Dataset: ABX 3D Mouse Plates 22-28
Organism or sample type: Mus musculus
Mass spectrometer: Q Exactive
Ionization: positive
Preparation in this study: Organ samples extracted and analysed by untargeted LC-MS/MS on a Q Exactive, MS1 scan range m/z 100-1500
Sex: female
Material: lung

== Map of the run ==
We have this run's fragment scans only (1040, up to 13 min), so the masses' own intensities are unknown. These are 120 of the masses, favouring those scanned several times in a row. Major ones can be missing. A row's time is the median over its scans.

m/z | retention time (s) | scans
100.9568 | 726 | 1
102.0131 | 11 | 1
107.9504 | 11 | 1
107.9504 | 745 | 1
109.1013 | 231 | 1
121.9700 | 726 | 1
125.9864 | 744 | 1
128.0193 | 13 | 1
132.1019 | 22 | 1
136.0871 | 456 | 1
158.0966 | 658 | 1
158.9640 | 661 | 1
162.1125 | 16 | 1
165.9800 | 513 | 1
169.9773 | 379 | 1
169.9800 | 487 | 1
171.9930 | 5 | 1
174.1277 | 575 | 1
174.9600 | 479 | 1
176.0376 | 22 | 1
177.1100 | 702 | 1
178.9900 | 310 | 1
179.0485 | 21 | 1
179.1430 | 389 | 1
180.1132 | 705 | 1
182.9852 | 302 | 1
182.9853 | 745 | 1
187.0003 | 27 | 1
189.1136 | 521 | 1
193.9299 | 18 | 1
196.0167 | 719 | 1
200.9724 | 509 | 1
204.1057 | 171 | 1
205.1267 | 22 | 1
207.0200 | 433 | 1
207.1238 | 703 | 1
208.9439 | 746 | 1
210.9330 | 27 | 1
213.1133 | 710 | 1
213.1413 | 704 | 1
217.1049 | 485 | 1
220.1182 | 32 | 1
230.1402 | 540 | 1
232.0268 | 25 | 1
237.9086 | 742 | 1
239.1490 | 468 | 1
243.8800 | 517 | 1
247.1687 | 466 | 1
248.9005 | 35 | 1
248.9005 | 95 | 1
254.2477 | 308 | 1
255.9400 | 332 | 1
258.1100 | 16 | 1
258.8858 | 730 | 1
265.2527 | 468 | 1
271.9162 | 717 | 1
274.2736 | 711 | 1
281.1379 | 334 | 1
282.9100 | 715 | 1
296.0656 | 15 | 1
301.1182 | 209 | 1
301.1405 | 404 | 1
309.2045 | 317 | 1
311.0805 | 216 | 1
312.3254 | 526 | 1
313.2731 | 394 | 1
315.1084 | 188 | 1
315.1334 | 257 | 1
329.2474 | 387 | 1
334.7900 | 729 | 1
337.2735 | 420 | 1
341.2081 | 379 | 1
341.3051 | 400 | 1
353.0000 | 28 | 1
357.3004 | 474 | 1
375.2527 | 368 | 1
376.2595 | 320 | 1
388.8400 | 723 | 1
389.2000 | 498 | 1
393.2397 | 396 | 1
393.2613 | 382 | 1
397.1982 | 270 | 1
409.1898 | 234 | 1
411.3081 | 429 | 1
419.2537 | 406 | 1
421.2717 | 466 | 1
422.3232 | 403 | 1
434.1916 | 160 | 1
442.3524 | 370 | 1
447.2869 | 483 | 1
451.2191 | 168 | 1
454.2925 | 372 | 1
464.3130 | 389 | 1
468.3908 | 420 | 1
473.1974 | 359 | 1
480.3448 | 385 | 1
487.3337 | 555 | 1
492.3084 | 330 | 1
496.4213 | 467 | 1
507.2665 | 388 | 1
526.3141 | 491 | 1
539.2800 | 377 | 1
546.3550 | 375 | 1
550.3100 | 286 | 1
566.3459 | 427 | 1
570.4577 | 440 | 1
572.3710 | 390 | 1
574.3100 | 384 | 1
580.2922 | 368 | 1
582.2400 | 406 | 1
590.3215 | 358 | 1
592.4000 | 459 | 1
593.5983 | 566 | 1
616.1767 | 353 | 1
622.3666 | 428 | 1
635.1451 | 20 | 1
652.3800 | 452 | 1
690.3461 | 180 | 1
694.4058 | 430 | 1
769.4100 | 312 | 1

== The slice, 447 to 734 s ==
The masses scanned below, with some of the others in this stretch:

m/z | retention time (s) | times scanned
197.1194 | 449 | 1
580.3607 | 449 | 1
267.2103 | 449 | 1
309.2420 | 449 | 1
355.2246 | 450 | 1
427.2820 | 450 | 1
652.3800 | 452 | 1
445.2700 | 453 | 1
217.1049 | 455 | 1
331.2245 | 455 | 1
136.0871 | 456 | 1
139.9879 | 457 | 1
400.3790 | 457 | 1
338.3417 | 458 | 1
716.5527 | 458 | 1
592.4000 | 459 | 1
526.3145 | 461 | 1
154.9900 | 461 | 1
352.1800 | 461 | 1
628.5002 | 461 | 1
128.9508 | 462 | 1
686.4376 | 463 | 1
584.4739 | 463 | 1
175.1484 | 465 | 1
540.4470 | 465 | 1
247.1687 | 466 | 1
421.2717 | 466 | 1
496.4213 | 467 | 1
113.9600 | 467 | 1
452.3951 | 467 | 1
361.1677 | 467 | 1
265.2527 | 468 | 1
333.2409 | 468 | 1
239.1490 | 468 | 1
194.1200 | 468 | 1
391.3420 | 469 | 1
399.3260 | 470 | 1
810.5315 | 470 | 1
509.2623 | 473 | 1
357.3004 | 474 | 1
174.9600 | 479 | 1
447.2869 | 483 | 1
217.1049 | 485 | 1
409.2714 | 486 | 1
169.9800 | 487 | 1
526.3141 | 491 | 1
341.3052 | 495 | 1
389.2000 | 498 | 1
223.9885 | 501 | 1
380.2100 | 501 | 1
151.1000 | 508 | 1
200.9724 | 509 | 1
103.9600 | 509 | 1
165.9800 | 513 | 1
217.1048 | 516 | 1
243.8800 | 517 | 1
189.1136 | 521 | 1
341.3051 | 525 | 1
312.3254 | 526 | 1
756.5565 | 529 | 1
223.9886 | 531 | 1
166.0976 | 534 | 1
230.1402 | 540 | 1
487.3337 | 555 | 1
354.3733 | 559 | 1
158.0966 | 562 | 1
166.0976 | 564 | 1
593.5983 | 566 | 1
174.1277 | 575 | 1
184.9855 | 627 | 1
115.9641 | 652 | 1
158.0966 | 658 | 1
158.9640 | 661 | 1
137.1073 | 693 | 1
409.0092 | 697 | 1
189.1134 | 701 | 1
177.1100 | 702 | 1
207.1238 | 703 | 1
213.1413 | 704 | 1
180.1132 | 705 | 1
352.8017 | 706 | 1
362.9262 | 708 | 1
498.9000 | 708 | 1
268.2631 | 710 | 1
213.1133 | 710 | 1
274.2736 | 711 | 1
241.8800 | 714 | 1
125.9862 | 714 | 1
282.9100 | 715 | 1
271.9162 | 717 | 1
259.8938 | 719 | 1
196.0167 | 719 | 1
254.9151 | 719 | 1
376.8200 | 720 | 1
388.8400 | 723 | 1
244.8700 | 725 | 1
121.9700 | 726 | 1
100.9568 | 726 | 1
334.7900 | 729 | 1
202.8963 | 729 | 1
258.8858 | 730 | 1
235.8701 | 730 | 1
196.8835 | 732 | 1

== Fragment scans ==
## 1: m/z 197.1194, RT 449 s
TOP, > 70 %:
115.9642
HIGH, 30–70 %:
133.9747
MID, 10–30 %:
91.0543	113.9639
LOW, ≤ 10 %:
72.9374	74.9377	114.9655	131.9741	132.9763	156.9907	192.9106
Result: Likely inorganic or metal-containing ion.

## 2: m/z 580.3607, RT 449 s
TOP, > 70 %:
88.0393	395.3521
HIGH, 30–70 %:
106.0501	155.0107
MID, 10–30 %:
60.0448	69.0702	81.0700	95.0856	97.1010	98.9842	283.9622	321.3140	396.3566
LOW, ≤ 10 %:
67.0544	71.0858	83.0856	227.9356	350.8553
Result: A weak lead: LPS 22:1, C28H54NO9P, [M+H]+.
Fragment ions: 60.0448 C2H6NO+; 67.0544 C5H7+; 69.0702 C5H9+; 71.0858 C5H11+; 81.0700 C6H9+; 83.0856 C6H11+; 88.0393 C3H6NO2+; 95.0856 C7H11+; 97.1010 C7H13+; 98.9842 H4O4P+; 106.0501 C3H8NO3+; 155.0107 C3H8O5P+; 321.3140 C22H41O+; 395.3521 C25H47O3+ loss of C3H8NO6P

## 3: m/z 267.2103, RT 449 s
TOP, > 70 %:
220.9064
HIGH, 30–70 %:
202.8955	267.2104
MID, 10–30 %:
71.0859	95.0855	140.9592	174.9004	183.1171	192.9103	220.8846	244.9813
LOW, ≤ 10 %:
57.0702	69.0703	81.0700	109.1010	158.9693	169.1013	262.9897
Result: The ion is C20H27+. A better scan would help confirm this. Much of the strong signal is not assigned to this ion.

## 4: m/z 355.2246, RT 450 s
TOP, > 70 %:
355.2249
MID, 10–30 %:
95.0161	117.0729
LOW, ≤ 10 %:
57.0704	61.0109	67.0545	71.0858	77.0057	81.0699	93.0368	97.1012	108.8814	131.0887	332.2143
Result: Ion formula probably C21H32NaO3+. Another ion of the same compound would help confirm this.

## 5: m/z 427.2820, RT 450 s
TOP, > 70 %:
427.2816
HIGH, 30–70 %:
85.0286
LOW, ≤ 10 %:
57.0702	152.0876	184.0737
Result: Ion formula probably C25H40NaO4+. A better scan would help confirm this.
Fragment ions: 57.0702 C4H9+; 85.0286 C4H5O2+; 427.2816 precursor

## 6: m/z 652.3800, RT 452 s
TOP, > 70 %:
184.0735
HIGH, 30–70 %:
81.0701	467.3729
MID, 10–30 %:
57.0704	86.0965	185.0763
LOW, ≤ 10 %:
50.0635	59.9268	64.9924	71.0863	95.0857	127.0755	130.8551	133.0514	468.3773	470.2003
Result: A weak lead: PS 25:1;O, C31H58NO11P, [M+H]+.
Fragment ions: 57.0704 C4H9+; 71.0863 C5H11+; 81.0701 C6H9+; 86.0965 C5H12N+; 95.0857 C7H11+; 184.0735 C5H15NO4P+; 467.3729 C28H51O5+ loss of C3H8NO6P

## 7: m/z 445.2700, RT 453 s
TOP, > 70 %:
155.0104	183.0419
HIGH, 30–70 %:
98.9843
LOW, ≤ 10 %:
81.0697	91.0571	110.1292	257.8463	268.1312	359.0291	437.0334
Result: Formula candidates: C23H42O6P+ 0.19; C21H43NaO6P+ 0.15. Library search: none.

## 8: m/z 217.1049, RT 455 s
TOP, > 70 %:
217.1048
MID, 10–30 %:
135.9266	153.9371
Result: Likely inorganic or metal-containing ion. A better scan would help confirm this.

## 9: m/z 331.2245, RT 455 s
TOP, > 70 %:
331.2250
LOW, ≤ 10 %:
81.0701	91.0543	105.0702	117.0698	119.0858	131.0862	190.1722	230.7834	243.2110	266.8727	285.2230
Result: The ion is C19H32NaO3+. Another ion of the same compound would help confirm this.
Fragment ions: 81.0701 C6H9+; 91.0543 C7H7+; 105.0702 C8H9+; 117.0698 C9H9+; 119.0858 C9H11+; 131.0862 C10H11+; 190.1722 C14H22+•; 243.2110 C18H27+; 331.2250 precursor

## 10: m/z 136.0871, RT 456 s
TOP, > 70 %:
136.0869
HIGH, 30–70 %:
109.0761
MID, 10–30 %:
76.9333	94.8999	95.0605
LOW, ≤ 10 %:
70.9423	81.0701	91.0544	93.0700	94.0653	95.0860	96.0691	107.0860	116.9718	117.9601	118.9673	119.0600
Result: The ion is C7H10N3+.

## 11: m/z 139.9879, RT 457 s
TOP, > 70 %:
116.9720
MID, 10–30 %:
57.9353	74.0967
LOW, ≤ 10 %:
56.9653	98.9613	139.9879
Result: Likely inorganic or metal-containing ion. A better scan would help confirm this.

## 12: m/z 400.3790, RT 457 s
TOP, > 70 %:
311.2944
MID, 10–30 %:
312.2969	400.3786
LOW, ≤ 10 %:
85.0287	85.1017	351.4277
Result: The ion is C24H50NO3+. A better scan would help confirm this.
Fragment ions: 85.0287 C4H5O2+; 85.1017 C6H13+; 311.2944 C20H39O2+ loss of C4H11NO; 400.3786 precursor
Structure candidates for C24H50NO3 [M]+, most likely first: 2-hydroxyethyl-dimethyl-(2-octadecanoyloxyethyl)azanium, CCCCCCCCCCCCCCCCCC(=O)OCC[N+](C)(C)CCO, p=38%; none of these, p=62%

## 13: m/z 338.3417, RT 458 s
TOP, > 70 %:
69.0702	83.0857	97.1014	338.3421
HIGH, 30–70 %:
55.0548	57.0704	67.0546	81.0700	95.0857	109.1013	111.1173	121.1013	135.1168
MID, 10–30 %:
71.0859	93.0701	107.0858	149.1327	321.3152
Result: The ion is C22H44NO+. Class: Fatty Acyls.
Fragment ions: 55.0548 C4H7+; 57.0704 C4H9+; 67.0546 C5H7+; 69.0702 C5H9+; 71.0859 C5H11+; 81.0700 C6H9+; 83.0857 C6H11+; 93.0701 C7H9+; 95.0857 C7H11+; 97.1014 C7H13+; 107.0858 C8H11+; 109.1013 C8H13+; 111.1173 C8H15+; 121.1013 C9H13+; 135.1168 C10H15+; 149.1327 C11H17+; 321.3152 C22H41O+ loss of NH3; 338.3421 precursor

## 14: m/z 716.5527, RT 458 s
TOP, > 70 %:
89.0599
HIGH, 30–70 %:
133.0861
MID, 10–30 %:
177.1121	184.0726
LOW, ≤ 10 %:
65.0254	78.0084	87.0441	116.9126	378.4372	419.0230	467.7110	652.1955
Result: [M+NH4]+ of C36H74O12; a weak lead is CCCCCCCCCCCCCCOCCOCCOCCOCCOCCOCCOCCOCCOCCOCCOCCO or something close to it. Class: Organooxygen compounds.
Fragment ions: 87.0441 C4H7O2+; 89.0599 C4H9O2+; 133.0861 C6H13O3+; 177.1121 C8H17O4+

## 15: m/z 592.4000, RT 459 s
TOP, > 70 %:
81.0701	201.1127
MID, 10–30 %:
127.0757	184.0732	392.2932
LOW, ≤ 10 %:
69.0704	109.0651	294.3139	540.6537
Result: C30H59NO8P+; most likely C30H58NO8P as [M+H]+. No structure assigned.
Fragment ions: 69.0704 C5H9+; 81.0701 C6H9+; 109.0651 C7H9O+; 127.0757 C7H11O2+; 184.0732 C5H15NO4P+; 201.1127 C10H17O4+; 392.2932 C20H43NO4P+

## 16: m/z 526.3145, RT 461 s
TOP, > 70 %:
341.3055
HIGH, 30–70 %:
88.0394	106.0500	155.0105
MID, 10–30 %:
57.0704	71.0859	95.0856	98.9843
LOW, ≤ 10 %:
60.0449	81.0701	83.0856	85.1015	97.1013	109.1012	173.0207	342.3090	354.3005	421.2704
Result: A weak lead: LPS 18:0, C24H48NO9P, [M+H]+.
Fragment ions: 57.0704 C4H9+; 60.0449 C2H6NO+; 71.0859 C5H11+; 81.0701 C6H9+; 83.0856 C6H11+; 85.1015 C6H13+; 88.0394 C3H6NO2+; 95.0856 C7H11+; 97.1013 C7H13+; 98.9843 H4O4P+; 106.0500 C3H8NO3+; 109.1012 C8H13+; 155.0105 C3H8O5P+; 173.0207 C3H10O6P+; 341.3055 C21H41O3+ loss of C3H8NO6P; 354.3005 C21H40NO3+ loss of C3H9O6P; 421.2704 C21H42O6P+ loss of C3H7NO3

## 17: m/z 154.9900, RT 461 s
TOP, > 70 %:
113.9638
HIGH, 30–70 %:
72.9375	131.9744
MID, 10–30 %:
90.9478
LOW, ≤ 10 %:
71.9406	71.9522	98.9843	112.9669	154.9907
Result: Likely inorganic or metal-containing ion.

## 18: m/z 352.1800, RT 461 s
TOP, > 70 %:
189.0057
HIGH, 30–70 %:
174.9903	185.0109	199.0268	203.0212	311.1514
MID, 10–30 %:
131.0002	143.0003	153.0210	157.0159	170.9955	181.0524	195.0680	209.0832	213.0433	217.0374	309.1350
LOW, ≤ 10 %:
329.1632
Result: Likely metal adduct ion.

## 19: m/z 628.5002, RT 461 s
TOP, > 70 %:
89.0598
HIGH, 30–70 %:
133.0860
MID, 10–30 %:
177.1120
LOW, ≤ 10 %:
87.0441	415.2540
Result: [M+NH4]+ of C32H66O10; a weak lead is CCCCCCCCCCCCCCOCCOCCOCCOCCOCCOCCOCCOCCOCCO or something close to it. Class: Organooxygen compounds.
Fragment ions: 87.0441 C4H7O2+; 89.0598 C4H9O2+; 133.0860 C6H13O3+; 177.1120 C8H17O4+; 415.2540 C18H39O10+

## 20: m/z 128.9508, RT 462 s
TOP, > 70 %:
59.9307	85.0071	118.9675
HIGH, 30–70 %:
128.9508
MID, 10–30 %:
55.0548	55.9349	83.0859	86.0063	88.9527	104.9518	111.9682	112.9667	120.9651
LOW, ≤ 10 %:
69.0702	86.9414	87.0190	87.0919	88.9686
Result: Likely inorganic or metal-containing ion.

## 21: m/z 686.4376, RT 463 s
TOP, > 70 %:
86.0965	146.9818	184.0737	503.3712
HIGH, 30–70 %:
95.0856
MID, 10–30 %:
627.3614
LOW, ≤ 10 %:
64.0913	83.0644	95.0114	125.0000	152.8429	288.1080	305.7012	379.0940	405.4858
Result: The ion is C34H66NNaO9P+. Class: Glycerophospholipids.
Fragment ions: 86.0965 C5H12N+; 95.0114 C3H4NaO2+; 95.0856 C7H11+; 146.9818 C2H5NaO4P+; 627.3614 C31H57NaO9P+ loss of C3H9N

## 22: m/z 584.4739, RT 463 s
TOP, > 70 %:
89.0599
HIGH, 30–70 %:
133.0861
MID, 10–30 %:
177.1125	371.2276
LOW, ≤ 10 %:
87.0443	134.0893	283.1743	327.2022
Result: [M+NH4]+ of C30H62O9; a weak lead is CCCCCCCCCCCCCCOCCOCCOCCOCCOCCOCCOCCOCCO or something close to it. Class: Organooxygen compounds.
Fragment ions: 87.0443 C4H7O2+; 89.0599 C4H9O2+; 133.0861 C6H13O3+; 177.1125 C8H17O4+; 371.2276 C16H35O9+

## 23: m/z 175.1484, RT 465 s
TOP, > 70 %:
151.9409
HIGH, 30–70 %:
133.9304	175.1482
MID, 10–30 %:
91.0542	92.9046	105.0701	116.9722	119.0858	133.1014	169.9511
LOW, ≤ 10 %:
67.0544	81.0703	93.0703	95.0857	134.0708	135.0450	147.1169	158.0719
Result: The ion is C13H19+. Much of the strong signal is not assigned to this ion.

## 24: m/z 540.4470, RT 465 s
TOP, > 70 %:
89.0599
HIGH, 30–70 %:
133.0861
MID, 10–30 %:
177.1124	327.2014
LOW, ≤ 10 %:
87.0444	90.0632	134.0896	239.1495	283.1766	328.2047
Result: [M+NH4]+ of C28H58O8; a weak lead is CCCCCCCCCCCCCCOCCOCCOCCOCCOCCOCCOCCO or something close to it. Class: Organooxygen compounds.
Fragment ions: 327.2014 C14H31O8+

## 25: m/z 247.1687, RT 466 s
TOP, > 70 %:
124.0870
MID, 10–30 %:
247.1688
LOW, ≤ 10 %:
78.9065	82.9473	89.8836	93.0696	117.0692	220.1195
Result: Ion formula probably C16H23O2+. A better scan would help confirm this.

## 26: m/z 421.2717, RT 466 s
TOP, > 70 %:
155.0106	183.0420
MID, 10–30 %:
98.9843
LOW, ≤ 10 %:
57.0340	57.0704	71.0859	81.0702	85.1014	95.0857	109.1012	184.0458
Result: Ion formula probably C21H42O6P+.
Fragment ions: 57.0704 C4H9+; 98.9843 H4O4P+; 155.0106 C3H8O5P+; 183.0420 C5H12O5P+

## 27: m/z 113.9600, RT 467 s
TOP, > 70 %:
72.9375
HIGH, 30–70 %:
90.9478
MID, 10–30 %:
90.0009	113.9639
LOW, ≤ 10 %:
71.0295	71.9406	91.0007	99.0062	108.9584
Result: Likely inorganic or metal-containing ion.

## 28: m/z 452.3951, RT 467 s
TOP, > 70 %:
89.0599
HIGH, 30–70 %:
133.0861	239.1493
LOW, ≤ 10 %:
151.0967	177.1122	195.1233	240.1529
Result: Likely CCCCCCCCCCCCCCOCCOCCOCCOCCOCCO or a close isomer (C24H50O6, [M+NH4]+). Class: Organooxygen compounds.
Fragment ions: 151.0967 C6H15O4+; 239.1493 C10H23O6+

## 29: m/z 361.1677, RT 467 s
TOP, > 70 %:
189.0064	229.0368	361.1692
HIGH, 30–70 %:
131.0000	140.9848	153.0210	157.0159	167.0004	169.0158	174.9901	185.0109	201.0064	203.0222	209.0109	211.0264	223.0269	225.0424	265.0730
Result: Likely nickel adduct ion: NiC17H35O2S+.

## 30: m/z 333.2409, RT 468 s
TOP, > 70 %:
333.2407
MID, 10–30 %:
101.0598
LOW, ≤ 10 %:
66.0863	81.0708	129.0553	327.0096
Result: Ion formula probably C21H33O3+. A better scan would help confirm this.
Fragment ions: 81.0708 C6H9+; 101.0598 C5H9O2+; 129.0553 C6H9O3+; 333.2407 precursor

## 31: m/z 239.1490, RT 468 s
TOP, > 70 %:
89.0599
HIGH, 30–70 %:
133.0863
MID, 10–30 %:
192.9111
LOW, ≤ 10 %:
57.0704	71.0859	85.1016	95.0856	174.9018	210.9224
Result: Likely pentaethylene glycol, OCCOCCOCCOCCOCCO (C10H22O6, [M+H]+). Class: Organooxygen compounds.
Fragment ions: 57.0704 C4H9+ loss of C6H14O6; 71.0859 C5H11+ loss of C5H12O6; 89.0599 C4H9O2+ (piece *CCOCCO); 95.0856 C7H11+; 133.0863 C6H13O3+ (piece *CCOCCOCCO)
Structure candidates for C10H22O6 [M+H]+, most likely first: pentaethylene glycol, OCCOCCOCCOCCOCCO, p=86%; none of these, p=14%

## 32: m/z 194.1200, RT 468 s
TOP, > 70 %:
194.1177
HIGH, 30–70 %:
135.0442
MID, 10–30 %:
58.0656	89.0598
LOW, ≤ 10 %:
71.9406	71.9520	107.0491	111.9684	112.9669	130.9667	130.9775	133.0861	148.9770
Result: C11H16NO2+; most likely C11H15NO2 as [M+H]+. No structure assigned.
Fragment ions: 58.0656 C3H8N+ loss of C8H8O2; 107.0491 C7H7O+ loss of C4H9NO; 135.0442 C8H7O2+ loss of C3H9N; 194.1177 precursor
Structure candidates for C11H15NO2 [M+H]+, most likely first: Butyl 4-aminobenzoate, CCCCOC(=O)c1ccc(N)cc1, p=35%; pentyl pyridine-4-carboxylate, CCCCCOC(=O)c1ccncc1, p=4%; none of these, p=61%

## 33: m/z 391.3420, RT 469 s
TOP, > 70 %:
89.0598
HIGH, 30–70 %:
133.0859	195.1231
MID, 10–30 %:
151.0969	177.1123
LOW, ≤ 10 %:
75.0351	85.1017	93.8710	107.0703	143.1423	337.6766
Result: Likely 2-[2-[2-(2-tetradecoxyethoxy)ethoxy]ethoxy]ethanol, CCCCCCCCCCCCCCOCCOCCOCCOCCO or a close isomer (C22H46O5, [M+H]+). Class: Organooxygen compounds.
Fragment ions: 107.0703 C4H11O3+; 151.0969 C6H15O4+; 195.1231 C8H19O5+ loss of C14H28

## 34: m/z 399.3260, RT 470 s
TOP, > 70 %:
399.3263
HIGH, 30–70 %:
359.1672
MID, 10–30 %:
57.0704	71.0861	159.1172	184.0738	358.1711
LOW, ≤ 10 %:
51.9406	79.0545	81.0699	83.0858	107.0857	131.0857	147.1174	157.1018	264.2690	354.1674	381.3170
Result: Precursor loses H2O to 381.3170. Small ions: 159.1172 C12H15+, 157.1018 C12H13+, 147.1174 C11H15+, 131.0857 C10H11+, 107.0857 C8H11+, 83.0858 C6H11+, 81.0699 C6H9+, 79.0545 C6H7+, 71.0861 C5H11+, 57.0704 C4H9+. No formula scored well. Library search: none.

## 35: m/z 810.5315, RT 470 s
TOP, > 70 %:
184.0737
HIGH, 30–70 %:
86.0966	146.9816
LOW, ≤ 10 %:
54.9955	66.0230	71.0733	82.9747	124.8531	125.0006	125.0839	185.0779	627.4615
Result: C44H77NO10P+; most likely C44H76NO10P as [M+H]+. No structure assigned. Class: Glycerophospholipids.
Fragment ions: 86.0966 C5H12N+; 125.0006 C2H6O4P+; 184.0737 C5H15NO4P+
Structure candidates, most likely first: CCCCCCCCCCCCCCCC(=O)OCC(COP(=O)([O-])OCC[N+](C)(C)C)OC(=O)CCCC=CCC1C=CC(=O)C1=CC1OC1CCCCC as [M+H]+, p=4%; CCCCCC=CC=CC(=O)CCCCCCCC(=O)OC(COC(=O)CCCCCCCCc1oc(CCC)c(C)c1C)COP(=O)(O)OCC[N+](C)(C)C as [M+H]+, p=3%; CCC=CCC(O)C=CC=CCCCCCCCC(=O)OC(COC(=O)CCCCCCCCc1oc(CCC)c(C)c1C)COP(=O)(O)OCC[N+](C)(C)C as [M+H]+, p=3%; CCC=CCC(O)C=CC=CCCCCCCCC(=O)OCC(COP(=O)(O)OCC[N+](C)(C)C)OC(=O)CCCCCCCCc1oc(CCC)c(C)c1C as [M+H]+, p=3%; none of these, p=87%

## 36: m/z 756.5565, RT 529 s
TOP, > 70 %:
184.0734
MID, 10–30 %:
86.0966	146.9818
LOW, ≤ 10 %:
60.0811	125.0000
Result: Lipid PC 34:3 (C42H78NO8P, [M+H]+); chains and positions are not fixed.
Fragment ions: 86.0966 C5H12N+; 184.0734 C5H15NO4P+

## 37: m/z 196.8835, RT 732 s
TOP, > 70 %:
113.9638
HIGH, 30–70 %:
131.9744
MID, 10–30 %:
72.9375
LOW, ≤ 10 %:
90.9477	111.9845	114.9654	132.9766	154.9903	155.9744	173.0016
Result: Likely inorganic or metal-containing ion.

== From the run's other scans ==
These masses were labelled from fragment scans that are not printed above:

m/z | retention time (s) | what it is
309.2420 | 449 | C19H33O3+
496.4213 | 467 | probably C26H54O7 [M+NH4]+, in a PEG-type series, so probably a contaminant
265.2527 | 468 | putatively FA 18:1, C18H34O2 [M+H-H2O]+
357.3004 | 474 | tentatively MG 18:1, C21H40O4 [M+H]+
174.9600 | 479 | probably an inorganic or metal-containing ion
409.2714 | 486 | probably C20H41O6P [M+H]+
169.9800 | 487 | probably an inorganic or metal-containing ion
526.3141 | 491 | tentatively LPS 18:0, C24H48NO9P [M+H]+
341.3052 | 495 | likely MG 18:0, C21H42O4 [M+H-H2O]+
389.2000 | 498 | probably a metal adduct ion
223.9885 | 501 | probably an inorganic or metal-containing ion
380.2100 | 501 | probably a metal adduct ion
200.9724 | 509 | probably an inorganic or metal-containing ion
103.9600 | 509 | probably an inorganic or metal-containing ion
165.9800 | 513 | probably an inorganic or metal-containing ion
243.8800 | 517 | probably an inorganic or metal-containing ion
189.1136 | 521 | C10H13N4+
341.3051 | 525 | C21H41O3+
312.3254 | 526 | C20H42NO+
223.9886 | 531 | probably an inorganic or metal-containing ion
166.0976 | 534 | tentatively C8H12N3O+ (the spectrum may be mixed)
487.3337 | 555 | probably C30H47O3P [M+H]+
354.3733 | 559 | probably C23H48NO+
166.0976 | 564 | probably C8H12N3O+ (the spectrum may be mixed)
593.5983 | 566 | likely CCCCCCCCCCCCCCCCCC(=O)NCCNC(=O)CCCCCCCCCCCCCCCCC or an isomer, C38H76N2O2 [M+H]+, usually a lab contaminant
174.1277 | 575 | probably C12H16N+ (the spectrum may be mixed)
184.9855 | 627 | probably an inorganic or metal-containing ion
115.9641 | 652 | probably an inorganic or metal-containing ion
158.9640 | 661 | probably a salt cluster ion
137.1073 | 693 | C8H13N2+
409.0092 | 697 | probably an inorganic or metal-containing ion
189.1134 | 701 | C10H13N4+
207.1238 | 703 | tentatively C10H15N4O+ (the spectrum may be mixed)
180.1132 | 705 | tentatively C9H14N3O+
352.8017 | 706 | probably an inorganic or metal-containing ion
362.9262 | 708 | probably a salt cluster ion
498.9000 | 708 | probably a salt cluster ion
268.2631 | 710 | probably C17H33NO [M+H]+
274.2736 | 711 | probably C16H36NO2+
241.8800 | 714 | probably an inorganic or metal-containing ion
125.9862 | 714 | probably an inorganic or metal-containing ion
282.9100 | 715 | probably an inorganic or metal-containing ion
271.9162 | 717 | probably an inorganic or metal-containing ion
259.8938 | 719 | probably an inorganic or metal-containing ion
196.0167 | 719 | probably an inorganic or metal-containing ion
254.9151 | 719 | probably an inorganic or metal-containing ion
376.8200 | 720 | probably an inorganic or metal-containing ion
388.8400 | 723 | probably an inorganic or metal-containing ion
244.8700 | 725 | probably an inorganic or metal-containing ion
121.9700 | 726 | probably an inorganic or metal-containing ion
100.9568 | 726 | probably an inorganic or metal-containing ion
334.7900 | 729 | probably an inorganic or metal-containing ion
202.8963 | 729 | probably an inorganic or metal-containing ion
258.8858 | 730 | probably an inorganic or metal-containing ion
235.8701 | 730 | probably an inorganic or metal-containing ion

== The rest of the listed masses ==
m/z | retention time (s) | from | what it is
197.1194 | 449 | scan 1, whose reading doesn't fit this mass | unknown
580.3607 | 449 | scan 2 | tentatively LPS 22:1, C28H54NO9P [M+H]+
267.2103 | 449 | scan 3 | probably C20H27+ (the spectrum may be mixed)
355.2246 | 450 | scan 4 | tentatively C21H32NaO3+
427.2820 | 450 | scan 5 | tentatively C25H40NaO4+
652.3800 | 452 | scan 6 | tentatively PS 25:1;O, C31H58NO11P [M+H]+
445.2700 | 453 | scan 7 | unknown
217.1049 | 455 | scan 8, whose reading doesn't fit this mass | unknown
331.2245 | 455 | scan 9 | probably C19H32NaO3+
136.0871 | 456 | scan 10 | probably C7H10N3+
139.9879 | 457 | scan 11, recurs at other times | probably an inorganic or metal-containing ion (perhaps background, or a peak's tail)
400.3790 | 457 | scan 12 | probably C24H50NO3+
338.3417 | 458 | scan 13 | C22H44NO+
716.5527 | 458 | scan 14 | tentatively CCCCCCCCCCCCCCOCCOCCOCCOCCOCCOCCOCCOCCOCCOCCOCCO or an isomer, C36H74O12 [M+NH4]+, usually a lab contaminant
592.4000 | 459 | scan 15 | probably C30H58NO8P [M+H]+
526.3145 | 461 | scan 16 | tentatively LPS 18:0, C24H48NO9P [M+H]+
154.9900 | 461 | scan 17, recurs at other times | probably an inorganic or metal-containing ion (perhaps background, or a peak's tail)
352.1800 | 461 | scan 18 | probably a metal adduct ion
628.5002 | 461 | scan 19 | tentatively CCCCCCCCCCCCCCOCCOCCOCCOCCOCCOCCOCCOCCOCCO or an isomer, C32H66O10 [M+NH4]+, usually a lab contaminant
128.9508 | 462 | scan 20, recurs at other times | probably an inorganic or metal-containing ion (perhaps background, or a peak's tail)
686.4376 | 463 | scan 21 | C34H66NNaO9P+
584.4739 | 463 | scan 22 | tentatively CCCCCCCCCCCCCCOCCOCCOCCOCCOCCOCCOCCOCCO or an isomer, C30H62O9 [M+NH4]+, usually a lab contaminant
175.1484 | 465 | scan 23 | probably C13H19+ (the spectrum may be mixed)
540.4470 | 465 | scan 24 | tentatively CCCCCCCCCCCCCCOCCOCCOCCOCCOCCOCCOCCO or an isomer, C28H58O8 [M+NH4]+, usually a lab contaminant
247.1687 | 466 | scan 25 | tentatively C16H23O2+
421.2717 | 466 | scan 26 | tentatively C21H42O6P+
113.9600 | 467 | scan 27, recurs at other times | probably an inorganic or metal-containing ion (perhaps background, or a peak's tail)
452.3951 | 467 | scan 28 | likely CCCCCCCCCCCCCCOCCOCCOCCOCCOCCO or an isomer, C24H50O6 [M+NH4]+, usually a lab contaminant
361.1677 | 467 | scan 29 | probably a nickel adduct ion
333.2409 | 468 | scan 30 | tentatively C21H33O3+
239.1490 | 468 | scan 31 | likely pentaethylene glycol, C10H22O6 [M+H]+, usually a lab contaminant
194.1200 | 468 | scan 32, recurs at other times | probably C11H15NO2 [M+H]+ (perhaps background, or a peak's tail)
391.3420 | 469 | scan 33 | likely 2-[2-[2-(2-tetradecoxyethoxy)ethoxy]ethoxy]ethanol or an isomer, C22H46O5 [M+H]+, usually a lab contaminant
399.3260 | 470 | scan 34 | unknown
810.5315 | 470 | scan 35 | probably C44H76NO10P [M+H]+
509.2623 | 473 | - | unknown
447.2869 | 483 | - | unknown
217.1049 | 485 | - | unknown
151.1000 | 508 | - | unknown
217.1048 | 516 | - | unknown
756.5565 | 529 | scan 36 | PC 34:3, C42H78NO8P [M+H]+
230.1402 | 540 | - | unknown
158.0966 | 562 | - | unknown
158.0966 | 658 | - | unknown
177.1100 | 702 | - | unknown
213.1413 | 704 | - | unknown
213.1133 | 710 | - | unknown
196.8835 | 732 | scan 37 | probably an inorganic or metal-containing ion